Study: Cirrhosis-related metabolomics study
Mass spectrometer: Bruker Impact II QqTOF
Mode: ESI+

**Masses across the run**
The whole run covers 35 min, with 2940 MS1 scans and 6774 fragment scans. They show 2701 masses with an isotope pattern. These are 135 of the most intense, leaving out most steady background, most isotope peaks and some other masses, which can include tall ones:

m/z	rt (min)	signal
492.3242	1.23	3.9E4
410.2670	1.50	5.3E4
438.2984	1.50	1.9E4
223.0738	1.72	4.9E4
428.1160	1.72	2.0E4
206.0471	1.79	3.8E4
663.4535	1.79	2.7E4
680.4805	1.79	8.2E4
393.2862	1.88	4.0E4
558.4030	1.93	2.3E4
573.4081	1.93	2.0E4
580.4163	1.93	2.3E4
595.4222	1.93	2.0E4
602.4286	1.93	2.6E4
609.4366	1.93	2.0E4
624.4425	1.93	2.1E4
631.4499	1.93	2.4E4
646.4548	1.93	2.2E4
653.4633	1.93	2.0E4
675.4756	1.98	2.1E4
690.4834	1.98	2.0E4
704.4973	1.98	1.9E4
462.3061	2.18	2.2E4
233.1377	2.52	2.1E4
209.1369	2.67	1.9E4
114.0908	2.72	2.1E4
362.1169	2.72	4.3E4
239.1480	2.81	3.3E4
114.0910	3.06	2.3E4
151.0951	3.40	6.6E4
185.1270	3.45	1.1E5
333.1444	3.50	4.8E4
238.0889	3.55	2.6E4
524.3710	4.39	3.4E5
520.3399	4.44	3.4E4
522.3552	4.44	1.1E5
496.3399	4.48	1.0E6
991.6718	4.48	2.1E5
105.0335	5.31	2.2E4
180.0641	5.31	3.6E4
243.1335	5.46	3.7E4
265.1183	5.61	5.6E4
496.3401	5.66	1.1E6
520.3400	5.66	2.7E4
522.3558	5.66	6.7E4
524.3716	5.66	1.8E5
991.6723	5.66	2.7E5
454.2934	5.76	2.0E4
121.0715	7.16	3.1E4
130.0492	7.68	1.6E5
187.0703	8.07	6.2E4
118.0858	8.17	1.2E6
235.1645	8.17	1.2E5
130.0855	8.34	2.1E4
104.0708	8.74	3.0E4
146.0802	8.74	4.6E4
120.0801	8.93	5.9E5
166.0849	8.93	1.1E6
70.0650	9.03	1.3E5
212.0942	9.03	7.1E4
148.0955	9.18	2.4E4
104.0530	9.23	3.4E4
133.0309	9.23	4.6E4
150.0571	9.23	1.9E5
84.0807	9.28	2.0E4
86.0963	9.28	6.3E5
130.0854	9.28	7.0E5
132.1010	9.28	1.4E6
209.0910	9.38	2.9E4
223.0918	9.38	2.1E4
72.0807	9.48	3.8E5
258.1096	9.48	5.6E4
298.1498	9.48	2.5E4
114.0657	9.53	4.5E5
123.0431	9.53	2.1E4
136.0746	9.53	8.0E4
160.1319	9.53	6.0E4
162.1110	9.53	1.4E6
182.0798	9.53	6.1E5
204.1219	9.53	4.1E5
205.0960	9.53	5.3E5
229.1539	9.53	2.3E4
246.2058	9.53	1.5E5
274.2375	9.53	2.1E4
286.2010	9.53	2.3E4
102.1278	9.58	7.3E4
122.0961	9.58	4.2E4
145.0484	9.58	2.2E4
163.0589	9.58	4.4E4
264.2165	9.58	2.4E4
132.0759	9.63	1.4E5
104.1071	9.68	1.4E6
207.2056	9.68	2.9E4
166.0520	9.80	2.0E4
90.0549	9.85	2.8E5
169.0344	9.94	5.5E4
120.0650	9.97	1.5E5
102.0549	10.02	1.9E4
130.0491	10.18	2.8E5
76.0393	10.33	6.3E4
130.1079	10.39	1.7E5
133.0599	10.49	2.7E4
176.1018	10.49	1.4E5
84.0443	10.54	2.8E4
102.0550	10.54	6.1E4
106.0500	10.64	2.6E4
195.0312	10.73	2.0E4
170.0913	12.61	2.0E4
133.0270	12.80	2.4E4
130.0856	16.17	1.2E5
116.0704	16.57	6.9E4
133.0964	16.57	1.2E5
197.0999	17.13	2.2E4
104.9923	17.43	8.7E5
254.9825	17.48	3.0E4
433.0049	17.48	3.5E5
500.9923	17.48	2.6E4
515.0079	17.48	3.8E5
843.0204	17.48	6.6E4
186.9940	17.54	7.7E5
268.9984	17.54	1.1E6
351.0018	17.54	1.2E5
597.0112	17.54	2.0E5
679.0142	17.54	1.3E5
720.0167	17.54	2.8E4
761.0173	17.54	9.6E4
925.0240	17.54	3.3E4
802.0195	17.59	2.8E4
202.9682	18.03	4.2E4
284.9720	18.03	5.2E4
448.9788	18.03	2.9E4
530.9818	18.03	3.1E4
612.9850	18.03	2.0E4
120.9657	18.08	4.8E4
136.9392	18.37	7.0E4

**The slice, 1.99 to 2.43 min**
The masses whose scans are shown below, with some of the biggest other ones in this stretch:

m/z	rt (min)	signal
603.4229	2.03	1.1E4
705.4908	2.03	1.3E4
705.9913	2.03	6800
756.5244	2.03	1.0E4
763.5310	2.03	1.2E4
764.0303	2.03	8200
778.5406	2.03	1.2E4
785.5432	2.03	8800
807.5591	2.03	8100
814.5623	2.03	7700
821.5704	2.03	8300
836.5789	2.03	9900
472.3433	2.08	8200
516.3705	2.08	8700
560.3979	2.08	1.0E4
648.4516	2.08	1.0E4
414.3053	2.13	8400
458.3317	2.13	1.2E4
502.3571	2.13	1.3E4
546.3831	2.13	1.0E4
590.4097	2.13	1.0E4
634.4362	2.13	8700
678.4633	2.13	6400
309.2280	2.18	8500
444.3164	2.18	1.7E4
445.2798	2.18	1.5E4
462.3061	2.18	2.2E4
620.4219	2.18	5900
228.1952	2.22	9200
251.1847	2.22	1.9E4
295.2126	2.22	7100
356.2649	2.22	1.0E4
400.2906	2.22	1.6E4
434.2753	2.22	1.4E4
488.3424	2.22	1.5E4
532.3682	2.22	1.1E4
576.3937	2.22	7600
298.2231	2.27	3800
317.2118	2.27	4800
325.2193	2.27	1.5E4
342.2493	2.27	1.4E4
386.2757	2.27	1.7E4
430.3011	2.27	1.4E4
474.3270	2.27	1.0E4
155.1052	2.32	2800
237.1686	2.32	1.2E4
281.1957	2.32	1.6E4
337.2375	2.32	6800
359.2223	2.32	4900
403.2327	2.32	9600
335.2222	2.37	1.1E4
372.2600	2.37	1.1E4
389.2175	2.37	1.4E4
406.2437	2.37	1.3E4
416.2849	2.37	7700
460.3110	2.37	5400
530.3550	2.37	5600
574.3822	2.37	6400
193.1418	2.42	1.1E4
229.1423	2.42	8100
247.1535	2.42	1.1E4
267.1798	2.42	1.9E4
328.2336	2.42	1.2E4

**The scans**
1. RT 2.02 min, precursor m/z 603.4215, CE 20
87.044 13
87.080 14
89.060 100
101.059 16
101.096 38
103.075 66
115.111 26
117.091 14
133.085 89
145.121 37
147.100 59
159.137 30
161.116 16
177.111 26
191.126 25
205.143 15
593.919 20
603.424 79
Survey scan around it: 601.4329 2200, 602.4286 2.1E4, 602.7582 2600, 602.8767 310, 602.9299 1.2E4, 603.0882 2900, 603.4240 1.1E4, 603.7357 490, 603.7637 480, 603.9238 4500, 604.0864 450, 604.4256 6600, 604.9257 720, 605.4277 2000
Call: Likely multiply charged ion. This ion alone may not settle the call. The spectrum may be mixed.

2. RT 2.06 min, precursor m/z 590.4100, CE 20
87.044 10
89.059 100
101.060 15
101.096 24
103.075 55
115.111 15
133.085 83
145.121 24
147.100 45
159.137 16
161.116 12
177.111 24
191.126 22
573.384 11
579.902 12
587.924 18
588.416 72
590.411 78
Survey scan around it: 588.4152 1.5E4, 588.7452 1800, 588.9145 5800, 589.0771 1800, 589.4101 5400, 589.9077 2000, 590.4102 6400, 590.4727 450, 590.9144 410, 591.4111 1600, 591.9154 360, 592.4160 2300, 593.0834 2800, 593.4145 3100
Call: Ion C27H60NO12+, likely [M+NH4]+ of C27H56O12; structure open.
Annotated peaks: 590.411 precursor | 573.384 C27H57O12+ (NH3 lost) | 191.126 C9H19O4+ | 177.111 C8H17O4+ | 161.116 C8H17O3+ | 159.137 C9H19O2+ | 147.100 C7H15O3+ | 145.121 C8H17O2+ | 133.085 C6H13O3+ | 115.111 C7H15O+ | 103.075 C5H11O2+ | 101.096 C6H13O+ | 101.060 C5H9O2+ | 89.059 C4H9O2+ | 87.044 C4H7O2+

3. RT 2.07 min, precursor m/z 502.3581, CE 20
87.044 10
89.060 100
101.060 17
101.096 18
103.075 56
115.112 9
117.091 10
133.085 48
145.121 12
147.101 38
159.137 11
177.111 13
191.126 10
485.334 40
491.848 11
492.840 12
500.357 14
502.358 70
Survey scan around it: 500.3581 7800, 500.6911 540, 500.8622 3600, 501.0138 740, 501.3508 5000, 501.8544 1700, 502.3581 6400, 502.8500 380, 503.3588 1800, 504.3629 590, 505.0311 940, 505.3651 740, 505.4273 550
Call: Ion C23H52NO10+, likely [M+NH4]+ of C23H48O10; structure open.
Structure candidates for C23H48O10 [M+NH4]+, most likely first: CCCCOCCOCCOCCOCCOCCOCCOCCOCCOCCOC 0.18 | none of these 0.82
Annotated peaks: 502.358 precursor | 485.334 C23H49O10+ (NH3 lost) | 191.126 C9H19O4+ | 177.111 C8H17O4+ | 159.137 C9H19O2+ | 147.101 C7H15O3+ | 145.121 C8H17O2+ | 133.085 C6H13O3+ | 117.091 C6H13O2+ | 115.112 C7H15O+ | 103.075 C5H11O2+ | 101.096 C6H13O+ | 101.060 C5H9O2+ | 89.060 C4H9O2+ | 87.044 C4H7O2+

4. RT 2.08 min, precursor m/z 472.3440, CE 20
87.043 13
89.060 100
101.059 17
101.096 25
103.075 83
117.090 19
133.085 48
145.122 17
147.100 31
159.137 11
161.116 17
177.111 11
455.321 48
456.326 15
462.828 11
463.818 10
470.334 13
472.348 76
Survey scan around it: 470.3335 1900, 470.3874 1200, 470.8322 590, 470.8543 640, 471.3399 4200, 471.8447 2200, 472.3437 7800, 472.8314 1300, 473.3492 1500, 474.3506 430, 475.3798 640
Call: Ion C22H50NO9+, likely [M+NH4]+ of C22H46O9; structure open.
Annotated peaks: 472.348 precursor | 455.321 C22H47O9+ (NH3 lost) | 177.111 C8H17O4+ | 161.116 C8H17O3+ | 159.137 C9H19O2+ | 147.100 C7H15O3+ | 145.122 C8H17O2+ | 133.085 C6H13O3+ | 117.090 C6H13O2+ | 103.075 C5H11O2+ | 101.096 C6H13O+ | 101.059 C5H9O2+ | 89.060 C4H9O2+ | 87.043 C4H7O2+

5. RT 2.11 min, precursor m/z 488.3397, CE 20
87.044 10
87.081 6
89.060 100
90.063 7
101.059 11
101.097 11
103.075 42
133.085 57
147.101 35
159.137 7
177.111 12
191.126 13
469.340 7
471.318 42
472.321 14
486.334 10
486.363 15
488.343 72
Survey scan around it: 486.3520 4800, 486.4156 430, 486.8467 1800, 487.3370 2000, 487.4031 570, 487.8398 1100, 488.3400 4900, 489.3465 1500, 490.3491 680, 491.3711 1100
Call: Ion C22H50NO10+, likely [M+NH4]+ of C22H46O10; structure open. Likely class: Organooxygen compounds.
Annotated peaks: 488.343 precursor | 471.318 C22H47O10+ (NH3 lost) | 191.126 C9H19O4+ | 177.111 C8H17O4+ | 159.137 C9H19O2+ | 147.101 C7H15O3+ | 133.085 C6H13O3+ | 103.075 C5H11O2+ | 101.097 C6H13O+ | 101.059 C5H9O2+ | 89.060 C4H9O2+ | 87.081 C5H11O+ | 87.044 C4H7O2+

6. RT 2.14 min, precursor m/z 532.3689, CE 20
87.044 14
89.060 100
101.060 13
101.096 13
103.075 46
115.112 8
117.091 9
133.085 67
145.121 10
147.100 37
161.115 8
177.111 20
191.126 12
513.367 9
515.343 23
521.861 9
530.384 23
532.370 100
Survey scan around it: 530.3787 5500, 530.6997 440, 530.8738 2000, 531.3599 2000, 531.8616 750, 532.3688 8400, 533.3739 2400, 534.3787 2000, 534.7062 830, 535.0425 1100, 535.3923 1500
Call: Ion C24H54NO11+, likely [M+NH4]+ of C24H50O11; structure open.
Structure candidates for C24H50O11 [M+NH4]+, most likely first: COCCOCCOCCOCCOCCOCCOCCOCCOCCOCCOC(C)C 0.11 | none of these 0.89
Annotated peaks: 532.370 precursor | 515.343 C24H51O11+ (NH3 lost) | 191.126 C9H19O4+ | 177.111 C8H17O4+ | 161.115 C8H17O3+ | 147.100 C7H15O3+ | 145.121 C8H17O2+ | 133.085 C6H13O3+ | 117.091 C6H13O2+ | 115.112 C7H15O+ | 103.075 C5H11O2+ | 101.096 C6H13O+ | 101.060 C5H9O2+ | 89.060 C4H9O2+ | 87.044 C4H7O2+

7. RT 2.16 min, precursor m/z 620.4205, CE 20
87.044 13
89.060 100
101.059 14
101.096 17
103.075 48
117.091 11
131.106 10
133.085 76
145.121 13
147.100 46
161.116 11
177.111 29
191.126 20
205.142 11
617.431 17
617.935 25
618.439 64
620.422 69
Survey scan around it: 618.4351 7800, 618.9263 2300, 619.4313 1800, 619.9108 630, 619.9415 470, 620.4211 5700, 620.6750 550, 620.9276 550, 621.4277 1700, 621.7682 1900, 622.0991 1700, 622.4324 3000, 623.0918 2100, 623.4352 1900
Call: Ion C28H62NO13+, likely [M+NH4]+ of C28H58O13; structure open.
Annotated peaks: 620.422 precursor | 205.142 C10H21O4+ | 191.126 C9H19O4+ | 177.111 C8H17O4+ | 161.116 C8H17O3+ | 147.100 C7H15O3+ | 145.121 C8H17O2+ | 133.085 C6H13O3+ | 131.106 C7H15O2+ | 117.091 C6H13O2+ | 103.075 C5H11O2+ | 101.096 C6H13O+ | 101.059 C5H9O2+ | 89.060 C4H9O2+ | 87.044 C4H7O2+

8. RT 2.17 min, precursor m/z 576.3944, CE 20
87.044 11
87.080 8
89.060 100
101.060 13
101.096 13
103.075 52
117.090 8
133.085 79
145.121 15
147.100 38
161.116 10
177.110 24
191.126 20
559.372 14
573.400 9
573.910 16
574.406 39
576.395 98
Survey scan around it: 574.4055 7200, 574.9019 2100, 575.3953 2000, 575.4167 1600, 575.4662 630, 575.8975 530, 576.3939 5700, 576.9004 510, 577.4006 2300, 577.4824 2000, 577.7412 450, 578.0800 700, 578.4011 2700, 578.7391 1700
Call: Ion C26H58NO12+, likely [M+NH4]+ of C26H54O12; structure open. Likely class: Organooxygen compounds.
Structure candidates for C26H54O12 [M+NH4]+, most likely first: CCCCOCCOCCOCCOCCOCCOCCOCCOCCOCCOCCOCCO 0.07 | CC(COCCOCCOCCOCCO)OCC(C)OCC(C)OCC(C)OCCOCCOCCO (in silico) 0.03 | none of these 0.90
Annotated peaks: 576.395 precursor | 559.372 C26H55O12+ (NH3 lost) | 191.126 C9H19O4+ | 177.110 C8H17O4+ | 161.116 C8H17O3+ | 147.100 C7H15O3+ | 145.121 C8H17O2+ | 133.085 C6H13O3+ | 117.090 C6H13O2+ | 103.075 C5H11O2+ | 101.096 C6H13O+ | 101.060 C5H9O2+ | 89.060 C4H9O2+ | 87.080 C5H11O+ | 87.044 C4H7O2+

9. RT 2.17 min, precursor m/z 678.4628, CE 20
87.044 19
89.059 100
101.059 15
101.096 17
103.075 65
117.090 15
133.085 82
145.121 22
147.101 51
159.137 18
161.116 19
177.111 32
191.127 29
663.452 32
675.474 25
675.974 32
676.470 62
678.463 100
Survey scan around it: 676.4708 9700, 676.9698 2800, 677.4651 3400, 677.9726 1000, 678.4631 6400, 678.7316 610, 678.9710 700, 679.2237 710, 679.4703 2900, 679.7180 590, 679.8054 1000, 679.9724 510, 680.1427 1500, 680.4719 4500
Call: Ion C31H68NO14+, likely [M+NH4]+ of C31H64O14; structure open.
Structure candidates for C31H64O14 [M+NH4]+, most likely first: CCCCOCCOCCOCCOCCOCCOCCOCCOCCOCCOCCOCCOCCOCCOC (in silico) 0.11 | CCCOCC(C)OCC(C)OCCOCCOCCOCCOCCOCCOCCOCCOCCOCCOCCO 0.04 | none of these 0.85
Annotated peaks: 678.463 precursor | 191.127 C9H19O4+ | 177.111 C8H17O4+ | 161.116 C8H17O3+ | 159.137 C9H19O2+ | 147.101 C7H15O3+ | 145.121 C8H17O2+ | 133.085 C6H13O3+ | 117.090 C6H13O2+ | 103.075 C5H11O2+ | 101.096 C6H13O+ | 101.059 C5H9O2+ | 89.059 C4H9O2+ | 87.044 C4H7O2+

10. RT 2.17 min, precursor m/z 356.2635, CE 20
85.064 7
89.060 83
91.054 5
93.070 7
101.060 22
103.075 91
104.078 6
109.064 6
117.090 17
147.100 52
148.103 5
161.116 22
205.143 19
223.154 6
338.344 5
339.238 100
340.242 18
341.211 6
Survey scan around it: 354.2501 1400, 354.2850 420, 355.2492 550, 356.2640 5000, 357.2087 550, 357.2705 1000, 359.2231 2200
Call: Ion C16H38NO7+, likely [M+NH4]+ of C16H34O7; structure open. A better scan would help confirm this.
Structure candidates for C16H34O7 [M+NH4]+, most likely first: OCCCOCCCOCCCOCCCOCCOCCO (in silico) 0.07 | CC(O)COC(C)COC(C)COC(C)COCCOCCO 0.04 | none of these 0.89
Annotated peaks: 339.238 C16H35O7+ (NH3 lost) | 223.154 C10H23O5+ | 161.116 C8H17O3+ | 147.100 C7H15O3+ | 117.090 C6H13O2+ | 109.064 C7H9O+ | 103.075 C5H11O2+ | 101.060 C5H9O2+ | 93.070 C7H9+ | 91.054 C7H7+ | 89.060 C4H9O2+ | 85.064 C5H9O+

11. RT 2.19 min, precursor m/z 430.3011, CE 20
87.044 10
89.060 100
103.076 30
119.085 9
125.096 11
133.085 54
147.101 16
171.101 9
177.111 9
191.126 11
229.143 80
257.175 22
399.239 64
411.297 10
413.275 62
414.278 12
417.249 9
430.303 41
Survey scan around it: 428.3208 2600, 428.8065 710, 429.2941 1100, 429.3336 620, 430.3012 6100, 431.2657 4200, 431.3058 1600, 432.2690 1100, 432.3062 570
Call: Ion C19H44NO9+, likely [M+NH4]+ of C19H40O9; structure open. Likely class: Organooxygen compounds.
Annotated peaks: 430.303 precursor | 413.275 C19H41O9+ (NH3 lost) | 229.143 C12H21O4+ | 191.126 C9H19O4+ | 177.111 C8H17O4+ | 171.101 C9H15O3+ | 147.101 C7H15O3+ | 133.085 C6H13O3+ | 125.096 C8H13O+ | 119.085 C9H11+ | 103.076 C5H11O2+ | 89.060 C4H9O2+ | 87.044 C4H7O2+

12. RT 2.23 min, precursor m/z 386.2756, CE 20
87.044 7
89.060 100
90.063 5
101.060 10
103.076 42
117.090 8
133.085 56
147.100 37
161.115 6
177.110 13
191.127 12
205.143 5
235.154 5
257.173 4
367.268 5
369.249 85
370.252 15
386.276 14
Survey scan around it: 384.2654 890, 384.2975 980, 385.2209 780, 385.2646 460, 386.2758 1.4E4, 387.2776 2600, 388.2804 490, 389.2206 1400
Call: Ion C17H40NO8+, likely [M+NH4]+ of C17H36O8; structure open. Likely class: Organooxygen compounds.
Annotated peaks: 386.276 precursor | 369.249 C17H37O8+ (NH3 lost) | 257.173 C14H25O4+ | 205.143 C10H21O4+ | 191.127 C9H19O4+ | 177.110 C8H17O4+ | 161.115 C8H17O3+ | 147.100 C7H15O3+ | 133.085 C6H13O3+ | 117.090 C6H13O2+ | 103.076 C5H11O2+ | 101.060 C5H9O2+ | 89.060 C4H9O2+ | 87.044 C4H7O2+

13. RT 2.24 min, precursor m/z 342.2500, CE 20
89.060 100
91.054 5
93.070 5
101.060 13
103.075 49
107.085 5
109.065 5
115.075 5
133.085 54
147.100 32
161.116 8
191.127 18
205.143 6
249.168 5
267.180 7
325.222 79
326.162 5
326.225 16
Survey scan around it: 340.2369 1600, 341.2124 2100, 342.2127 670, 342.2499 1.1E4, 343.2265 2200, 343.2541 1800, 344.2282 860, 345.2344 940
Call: Ion C15H36NO7+, likely [M+NH4]+ of C15H32O7; structure open. Likely class: Organooxygen compounds.
Annotated peaks: 325.222 C15H33O7+ (NH3 lost) | 267.180 C12H27O6+ (C3H9NO lost) | 249.168 C12H25O5+ | 161.116 C8H17O3+ | 147.100 C7H15O3+ | 133.085 C6H13O3+ | 115.075 C6H11O2+ | 109.065 C7H9O+ | 107.085 C8H11+ | 103.075 C5H11O2+ | 101.060 C5H9O2+ | 93.070 C7H9+ | 91.054 C7H7+ | 89.060 C4H9O2+

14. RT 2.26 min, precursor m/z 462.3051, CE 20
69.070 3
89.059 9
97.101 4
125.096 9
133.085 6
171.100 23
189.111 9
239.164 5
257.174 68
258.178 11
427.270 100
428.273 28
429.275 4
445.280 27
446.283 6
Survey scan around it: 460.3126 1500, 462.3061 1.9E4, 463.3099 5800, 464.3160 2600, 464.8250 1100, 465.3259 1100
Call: Ion C23H44NO8+, likely [M+NH4]+ of C23H40O8; structure open.
Structure candidates for C23H40O8 [M+NH4]+, most likely first: CC(C)(COC(=O)CCCCCCCC(=O)O)COC(=O)CCCCCCCC(=O)O (in silico) 0.07 | O=C(O)CCCCCCCC(=O)OCCCCCOC(=O)CCCCCCCC(=O)O (in silico) 0.07 | none of these 0.86
Annotated peaks: 445.280 C23H41O8+ (NH3 lost) | 427.270 C23H39O7+ (H2O + NH3 lost) | 257.174 C14H25O4+ | 239.164 C14H23O3+ | 189.111 C9H17O4+ | 171.100 C9H15O3+ | 133.085 C6H13O3+ | 125.096 C8H13O+ | 89.059 C4H9O2+

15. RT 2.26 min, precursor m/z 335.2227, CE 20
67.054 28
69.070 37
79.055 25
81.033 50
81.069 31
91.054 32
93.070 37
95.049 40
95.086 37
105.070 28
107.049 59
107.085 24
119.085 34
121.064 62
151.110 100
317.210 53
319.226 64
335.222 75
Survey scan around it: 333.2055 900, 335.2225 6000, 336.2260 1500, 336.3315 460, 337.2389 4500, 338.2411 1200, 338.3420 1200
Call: Composition C20H31O4+; not identified further.
Annotated peaks: 335.222 precursor | 317.210 C20H29O3+ (H2O lost) | 151.110 C10H15O+ | 121.064 C8H9O+ | 119.085 C9H11+ | 107.085 C8H11+ | 107.049 C7H7O+ | 105.070 C8H9+ | 95.086 C7H11+ | 95.049 C6H7O+ | 93.070 C7H9+ | 91.054 C7H7+ | 81.069 C6H9+ | 81.033 C5H5O+ | 79.055 C6H7+ | 69.070 C5H9+ | 67.054 C5H7+

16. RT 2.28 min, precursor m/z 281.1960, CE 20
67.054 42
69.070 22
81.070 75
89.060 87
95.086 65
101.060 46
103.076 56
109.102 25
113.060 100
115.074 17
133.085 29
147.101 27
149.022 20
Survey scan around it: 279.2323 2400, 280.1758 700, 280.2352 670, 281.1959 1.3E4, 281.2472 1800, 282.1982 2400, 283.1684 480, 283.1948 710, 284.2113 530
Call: Composition C13H29O6+; not identified further. This ion alone may not settle the call.
Annotated peaks: 147.101 C7H15O3+ | 133.085 C6H13O3+ | 115.074 C6H11O2+ | 113.060 C6H9O2+ | 109.102 C8H13+ | 103.076 C5H11O2+ | 101.060 C5H9O2+ | 95.086 C7H11+ | 89.060 C4H9O2+ | 81.070 C6H9+ | 69.070 C5H9+ | 67.054 C5H7+

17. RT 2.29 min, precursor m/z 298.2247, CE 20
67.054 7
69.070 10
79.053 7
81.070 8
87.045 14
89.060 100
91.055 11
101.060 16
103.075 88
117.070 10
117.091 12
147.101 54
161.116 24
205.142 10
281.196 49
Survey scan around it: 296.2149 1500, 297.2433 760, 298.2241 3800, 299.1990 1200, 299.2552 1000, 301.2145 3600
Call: Ion C13H32NO6+, likely [M+NH4]+ of C13H28O6; structure open.
Structure candidates for C13H28O6 [M+NH4]+, most likely first: OCCCOCCCOCCCOCCOCCO (in silico) 0.09 | OCCCOCC(COCCCO)COCCCO 0.03 | COCCOCCCOCCOCCOCCOC (in silico) 0.03 | OCCCOCCCOCCOCCOCCCO (in silico) 0.03 | none of these 0.82
Annotated peaks: 281.196 C13H29O6+ (NH3 lost) | 205.142 C10H21O4+ | 161.116 C8H17O3+ | 147.101 C7H15O3+ | 117.091 C6H13O2+ | 117.070 C9H9+ | 103.075 C5H11O2+ | 101.060 C5H9O2+ | 91.055 C7H7+ | 89.060 C4H9O2+ | 87.045 C4H7O2+ | 81.070 C6H9+ | 79.053 C6H7+ | 69.070 C5H9+ | 67.054 C5H7+

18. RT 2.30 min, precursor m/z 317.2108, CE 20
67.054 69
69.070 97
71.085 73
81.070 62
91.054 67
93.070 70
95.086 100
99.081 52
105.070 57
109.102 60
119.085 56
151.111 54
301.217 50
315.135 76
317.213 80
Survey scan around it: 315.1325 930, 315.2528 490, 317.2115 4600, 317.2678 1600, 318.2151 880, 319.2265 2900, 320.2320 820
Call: Comes out with scan 15, whose fragments include this mass, so it may be a piece formed before the scan. Going by this scan only: Ion formula probably C20H29O3+.
Annotated peaks: 317.213 precursor | 151.111 C10H15O+ | 119.085 C9H11+ | 109.102 C8H13+ | 105.070 C8H9+ | 99.081 C6H11O+ | 95.086 C7H11+ | 93.070 C7H9+ | 91.054 C7H7+ | 81.070 C6H9+ | 71.085 C5H11+ | 69.070 C5H9+ | 67.054 C5H7+

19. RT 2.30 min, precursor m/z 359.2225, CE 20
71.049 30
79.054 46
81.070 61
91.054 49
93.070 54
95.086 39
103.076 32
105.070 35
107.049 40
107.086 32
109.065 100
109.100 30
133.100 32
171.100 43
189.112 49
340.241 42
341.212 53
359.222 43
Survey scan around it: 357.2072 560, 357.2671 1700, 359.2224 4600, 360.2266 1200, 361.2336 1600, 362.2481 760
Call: Composition C22H31O4+; not identified further.
Structure candidates for C22H30O4 [M+H]+, most likely first: 13-epi-13-J4-NeuroP, CCC1C(=O)C=CC1C=CC(O)CC=CCC=CCC=CCCC(=O)O 0.06 | Canrenoic acid, CC12CCC(=O)C=C1C=CC1C2CCC2(C)C1CCC2(O)CCC(=O)O 0.03 | 13-epi-13-A4-NeuroP, CCC1C=CC(=O)C1C=CC(O)CC=CCC=CCC=CCCC(=O)O 0.03 | none of these 0.88
Annotated peaks: 359.222 precursor | 341.212 C22H29O3+ (H2O lost) | 189.112 C9H17O4+ | 171.100 C9H15O3+ | 133.100 C10H13+ | 109.100 C8H13+ | 109.065 C7H9O+ | 107.086 C8H11+ | 107.049 C7H7O+ | 105.070 C8H9+ | 103.076 C5H11O2+ | 95.086 C7H11+ | 93.070 C7H9+ | 91.054 C7H7+ | 81.070 C6H9+ | 79.054 C6H7+ | 71.049 C4H7O+

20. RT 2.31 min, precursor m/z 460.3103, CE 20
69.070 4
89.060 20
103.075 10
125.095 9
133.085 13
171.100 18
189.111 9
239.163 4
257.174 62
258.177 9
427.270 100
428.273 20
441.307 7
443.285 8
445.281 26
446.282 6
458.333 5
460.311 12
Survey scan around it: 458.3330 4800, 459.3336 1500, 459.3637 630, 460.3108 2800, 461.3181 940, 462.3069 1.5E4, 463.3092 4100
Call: Ion formula probably C20H46NO10+. Some main peaks are unassigned, so the spectrum may be mixed.

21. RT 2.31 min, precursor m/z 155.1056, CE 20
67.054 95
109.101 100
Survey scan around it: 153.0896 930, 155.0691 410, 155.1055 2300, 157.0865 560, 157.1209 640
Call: Ion C9H15O2+, likely [M+H]+ of C9H14O2; structure open.
Annotated peaks: 109.101 C8H13+ (CH2O2 lost) | 67.054 C5H7+ (C4H8O2 lost)

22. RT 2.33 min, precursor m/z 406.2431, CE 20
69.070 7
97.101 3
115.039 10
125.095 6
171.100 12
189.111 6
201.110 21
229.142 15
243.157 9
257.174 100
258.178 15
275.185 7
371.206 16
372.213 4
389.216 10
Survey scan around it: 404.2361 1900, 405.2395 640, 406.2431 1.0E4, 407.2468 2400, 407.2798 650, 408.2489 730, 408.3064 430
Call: Ion formula probably C19H36NO8+.
Structure candidates for C19H32O8 [M+NH4]+, most likely first: CC(C)(COC(=O)CCCCCCCC(=O)O)COC(=O)CCCC(=O)O (in silico) 0.20 | none of these 0.80
Annotated peaks: 389.216 C19H33O8+ (NH3 lost) | 371.206 C19H31O7+ (H2O + NH3 lost) | 275.185 C14H27O5+ | 257.174 C14H25O4+ | 243.157 C13H23O4+ | 229.142 C12H21O4+ | 201.110 C10H17O4+ | 189.111 C9H17O4+ | 171.100 C9H15O3+ | 125.095 C8H13O+ | 115.039 C5H7O3+ | 69.070 C5H9+

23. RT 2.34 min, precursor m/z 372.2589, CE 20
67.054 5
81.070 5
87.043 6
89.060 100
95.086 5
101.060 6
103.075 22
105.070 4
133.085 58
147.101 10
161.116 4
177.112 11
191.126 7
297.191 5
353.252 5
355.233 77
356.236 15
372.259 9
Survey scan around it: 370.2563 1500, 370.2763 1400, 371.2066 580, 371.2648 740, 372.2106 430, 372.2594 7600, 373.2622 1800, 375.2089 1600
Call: Ion C16H38NO8+, likely [M+NH4]+ of C16H34O8; structure open.
Annotated peaks: 372.259 precursor | 355.233 C16H35O8+ (NH3 lost) | 297.191 C13H29O7+ (C3H9NO lost) | 191.126 C9H19O4+ | 177.112 C8H17O4+ | 161.116 C8H17O3+ | 147.101 C7H15O3+ | 133.085 C6H13O3+ | 105.070 C8H9+ | 103.075 C5H11O2+ | 101.060 C5H9O2+ | 95.086 C7H11+ | 89.060 C4H9O2+ | 87.043 C4H7O2+ | 81.070 C6H9+ | 67.054 C5H7+

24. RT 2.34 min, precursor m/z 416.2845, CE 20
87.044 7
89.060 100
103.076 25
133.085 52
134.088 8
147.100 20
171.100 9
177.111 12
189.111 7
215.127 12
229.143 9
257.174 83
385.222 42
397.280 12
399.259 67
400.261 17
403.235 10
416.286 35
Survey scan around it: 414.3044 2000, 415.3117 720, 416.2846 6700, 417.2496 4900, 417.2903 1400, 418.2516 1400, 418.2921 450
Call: Ion C18H42NO9+, likely [M+NH4]+ of C18H38O9; structure open. Likely class: Organooxygen compounds. A better scan would help confirm this.
Structure candidates for C18H38O9 [M+NH4]+, most likely first: CC(O)COC(C)COCCOCCOCCOCCOCCOCCO (in silico) 0.12 | COCCOCCOCCOCCOCCOCCOCCOCCCO 0.05 | COCCOCCOCCOCCOCCOCCOCCOCCOC 0.04 | none of these 0.79
Annotated peaks: 416.286 precursor | 399.259 C18H39O9+ (NH3 lost) | 215.127 C11H19O4+ | 189.111 C9H17O4+ | 177.111 C8H17O4+ | 171.100 C9H15O3+ | 147.100 C7H15O3+ | 133.085 C6H13O3+ | 103.076 C5H11O2+ | 89.060 C4H9O2+ | 87.044 C4H7O2+

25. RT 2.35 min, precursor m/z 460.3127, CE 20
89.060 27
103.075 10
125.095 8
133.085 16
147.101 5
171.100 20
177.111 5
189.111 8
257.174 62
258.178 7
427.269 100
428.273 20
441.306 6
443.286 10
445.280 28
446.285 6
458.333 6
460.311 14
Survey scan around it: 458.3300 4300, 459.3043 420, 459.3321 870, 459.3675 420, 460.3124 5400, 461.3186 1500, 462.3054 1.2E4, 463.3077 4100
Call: Ion formula probably C20H46NO10+. Some main peaks are unassigned, so the spectrum may be mixed.

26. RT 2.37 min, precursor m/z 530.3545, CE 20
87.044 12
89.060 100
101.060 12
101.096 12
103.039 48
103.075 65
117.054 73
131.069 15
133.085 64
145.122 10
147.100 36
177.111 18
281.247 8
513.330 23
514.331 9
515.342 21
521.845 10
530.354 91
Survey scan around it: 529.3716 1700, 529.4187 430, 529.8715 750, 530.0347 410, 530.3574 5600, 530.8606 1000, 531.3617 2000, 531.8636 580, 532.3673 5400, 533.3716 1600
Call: Ion C24H52NO11+, likely [M+NH4]+ of C24H48O11; structure open.
Structure candidates for C24H48O11 [M+NH4]+, most likely first: CCCCOCCOCCOCCOCCOCCOCCOCCOCCOCCC(=O)OC 0.16 | COCCOCCOCCOCCOCCOCCOCCOCCOCCC(=O)OC(C)(C)C 0.07 | none of these 0.77
Annotated peaks: 530.354 precursor | 513.330 C24H49O11+ (NH3 lost) | 281.247 C18H33O2+ | 177.111 C8H17O4+ | 147.100 C7H15O3+ | 145.122 C8H17O2+ | 133.085 C6H13O3+ | 131.069 C6H11O3+ | 117.054 C5H9O3+ | 103.075 C5H11O2+ | 103.039 C4H7O3+ | 101.096 C6H13O+ | 101.060 C5H9O2+ | 89.060 C4H9O2+ | 87.044 C4H7O2+

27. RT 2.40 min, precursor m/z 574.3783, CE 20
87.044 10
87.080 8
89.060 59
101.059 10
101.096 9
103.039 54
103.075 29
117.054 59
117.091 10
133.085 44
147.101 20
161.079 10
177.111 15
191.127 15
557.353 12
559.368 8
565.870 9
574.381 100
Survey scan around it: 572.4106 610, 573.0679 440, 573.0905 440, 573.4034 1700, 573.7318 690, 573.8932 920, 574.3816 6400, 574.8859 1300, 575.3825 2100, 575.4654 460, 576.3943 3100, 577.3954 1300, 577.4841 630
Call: Ion C26H56NO12+, likely [M+NH4]+ of C26H52O12; structure open. A better scan would help confirm this.
Structure candidates for C26H52O12 [M+NH4]+, most likely first: COCCOCCOCCOCCOCCOCCOCCOCCOCCOCCC(=O)OC(C)(C)C 0.06 | CCOCCOCCOCCOCCOCCOCCOCCOCCOCCOCC(=O)OC(C)(C)C 0.04 | CCCCOCCOCCOCCOCCOCCOCCOCCOCCOCCOCCC(=O)OC 0.03 | none of these 0.87
Annotated peaks: 574.381 precursor | 557.353 C26H53O12+ (NH3 lost) | 191.127 C9H19O4+ | 177.111 C8H17O4+ | 161.079 C7H13O4+ | 147.101 C7H15O3+ | 133.085 C6H13O3+ | 117.091 C6H13O2+ | 117.054 C5H9O3+ | 103.075 C5H11O2+ | 103.039 C4H7O3+ | 101.096 C6H13O+ | 101.059 C5H9O2+ | 89.060 C4H9O2+ | 87.080 C5H11O+ | 87.044 C4H7O2+

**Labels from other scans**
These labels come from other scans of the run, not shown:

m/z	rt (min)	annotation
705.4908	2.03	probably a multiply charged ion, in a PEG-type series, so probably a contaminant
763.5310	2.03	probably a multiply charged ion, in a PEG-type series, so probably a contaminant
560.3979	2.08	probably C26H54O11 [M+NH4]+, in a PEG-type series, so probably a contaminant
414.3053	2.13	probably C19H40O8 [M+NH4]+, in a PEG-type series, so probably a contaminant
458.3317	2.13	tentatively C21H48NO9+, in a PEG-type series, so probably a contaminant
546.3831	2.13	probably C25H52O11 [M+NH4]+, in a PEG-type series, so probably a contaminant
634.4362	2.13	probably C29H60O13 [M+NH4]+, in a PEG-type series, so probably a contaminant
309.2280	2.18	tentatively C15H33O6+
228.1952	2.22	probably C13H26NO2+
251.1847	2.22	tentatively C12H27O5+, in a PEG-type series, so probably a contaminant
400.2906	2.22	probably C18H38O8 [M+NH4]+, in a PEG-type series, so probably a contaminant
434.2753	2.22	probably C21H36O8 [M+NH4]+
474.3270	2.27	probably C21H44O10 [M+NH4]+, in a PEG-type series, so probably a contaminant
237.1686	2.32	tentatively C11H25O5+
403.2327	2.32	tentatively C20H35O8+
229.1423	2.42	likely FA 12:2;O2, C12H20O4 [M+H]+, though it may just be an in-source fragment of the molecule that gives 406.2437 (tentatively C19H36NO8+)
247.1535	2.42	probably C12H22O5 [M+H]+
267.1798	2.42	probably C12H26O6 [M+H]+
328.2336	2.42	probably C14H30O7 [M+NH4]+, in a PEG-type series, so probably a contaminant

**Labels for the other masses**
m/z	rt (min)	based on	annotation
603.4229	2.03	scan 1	probably a multiply charged ion, in a PEG-type series, so probably a contaminant
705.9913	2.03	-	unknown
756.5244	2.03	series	probably a PEG-type polymer or detergent, in a series with steps of C2H4O
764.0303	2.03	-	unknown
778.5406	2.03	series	probably a PEG-type polymer or detergent, in a series with steps of C2H4O
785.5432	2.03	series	probably a PEG-type polymer or detergent, in a series with steps of C2H4O
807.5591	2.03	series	probably a PEG-type polymer or detergent, in a series with steps of C2H4O
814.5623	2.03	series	probably a PEG-type polymer or detergent, in a series with steps of C2H4O
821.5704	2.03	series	probably a PEG-type polymer or detergent, in a series with steps of C2H4O
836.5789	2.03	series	probably a PEG-type polymer or detergent, in a series with steps of C2H4O
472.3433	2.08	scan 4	probably C22H46O9 [M+NH4]+, in a PEG-type series, so probably a contaminant
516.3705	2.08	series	probably a PEG-type polymer or detergent, in a series with steps of C2H4O
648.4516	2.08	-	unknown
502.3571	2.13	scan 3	probably C23H48O10 [M+NH4]+, in a PEG-type series, so probably a contaminant
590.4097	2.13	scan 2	probably C27H56O12 [M+NH4]+, in a PEG-type series, so probably a contaminant
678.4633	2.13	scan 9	probably C31H64O14 [M+NH4]+, in a PEG-type series, so probably a contaminant
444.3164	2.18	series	probably a PEG-type polymer or detergent, in a series with steps of C2H4O
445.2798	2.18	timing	probably [M+H]+ of the molecule that gives 462.3061 (C23H40O8)
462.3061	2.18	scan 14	probably C23H40O8 [M+NH4]+
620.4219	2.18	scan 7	probably C28H58O13 [M+NH4]+, in a PEG-type series, so probably a contaminant
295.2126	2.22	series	probably a PEG-type polymer or detergent, in a series with steps of C2H4O
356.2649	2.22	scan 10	probably C16H34O7 [M+NH4]+, in a PEG-type series, so probably a contaminant
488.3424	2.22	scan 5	probably C22H46O10 [M+NH4]+, in a PEG-type series, so probably a contaminant
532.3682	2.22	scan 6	probably C24H50O11 [M+NH4]+, in a PEG-type series, so probably a contaminant
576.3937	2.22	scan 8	probably C26H54O12 [M+NH4]+, in a PEG-type series, so probably a contaminant
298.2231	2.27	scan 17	probably C13H28O6 [M+NH4]+, in a PEG-type series, so probably a contaminant
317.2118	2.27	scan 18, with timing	C20H29O3+, probably an in-source fragment of the molecule that gives 335.2222 (C20H31O4+)
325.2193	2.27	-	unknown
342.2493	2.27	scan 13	probably C15H32O7 [M+NH4]+, in a PEG-type series, so probably a contaminant
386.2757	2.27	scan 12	probably C17H36O8 [M+NH4]+, in a PEG-type series, so probably a contaminant
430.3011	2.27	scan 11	probably C19H40O9 [M+NH4]+, in a PEG-type series, so probably a contaminant
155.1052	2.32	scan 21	probably C9H14O2 [M+H]+
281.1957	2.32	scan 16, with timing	probably [M+H]+ of the molecule that gives 298.2231 (C13H28O6), in a PEG-type series, so probably a contaminant
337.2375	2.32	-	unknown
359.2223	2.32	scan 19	C22H31O4+
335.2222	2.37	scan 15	C20H31O4+
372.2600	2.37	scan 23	probably C16H34O8 [M+NH4]+, in a PEG-type series, so probably a contaminant
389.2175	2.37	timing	probably an in-source fragment of the molecule that gives 406.2437 (tentatively C19H36NO8+)
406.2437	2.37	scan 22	tentatively C19H36NO8+
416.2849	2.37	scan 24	probably C18H38O9 [M+NH4]+, in a PEG-type series, so probably a contaminant
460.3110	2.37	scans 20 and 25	tentatively C20H46NO10+ (the spectrum may be mixed), in a PEG-type series, so probably a contaminant
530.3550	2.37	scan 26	probably C24H48O11 [M+NH4]+, in a PEG-type series, so probably a contaminant
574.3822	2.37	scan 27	probably C26H52O12 [M+NH4]+, in a PEG-type series, so probably a contaminant
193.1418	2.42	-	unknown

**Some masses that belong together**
- At 2.18 min, 2 masses probably come from one molecule, C23H40O8: 462.3061 [M+NH4]+ and 445.2798 [M+H]+.
- At 2.27 min, 2 masses probably come from one molecule, C13H28O6, in a PEG-type series, so probably a contaminant: 298.2231 [M+NH4]+ and 281.1957 [M+H]+.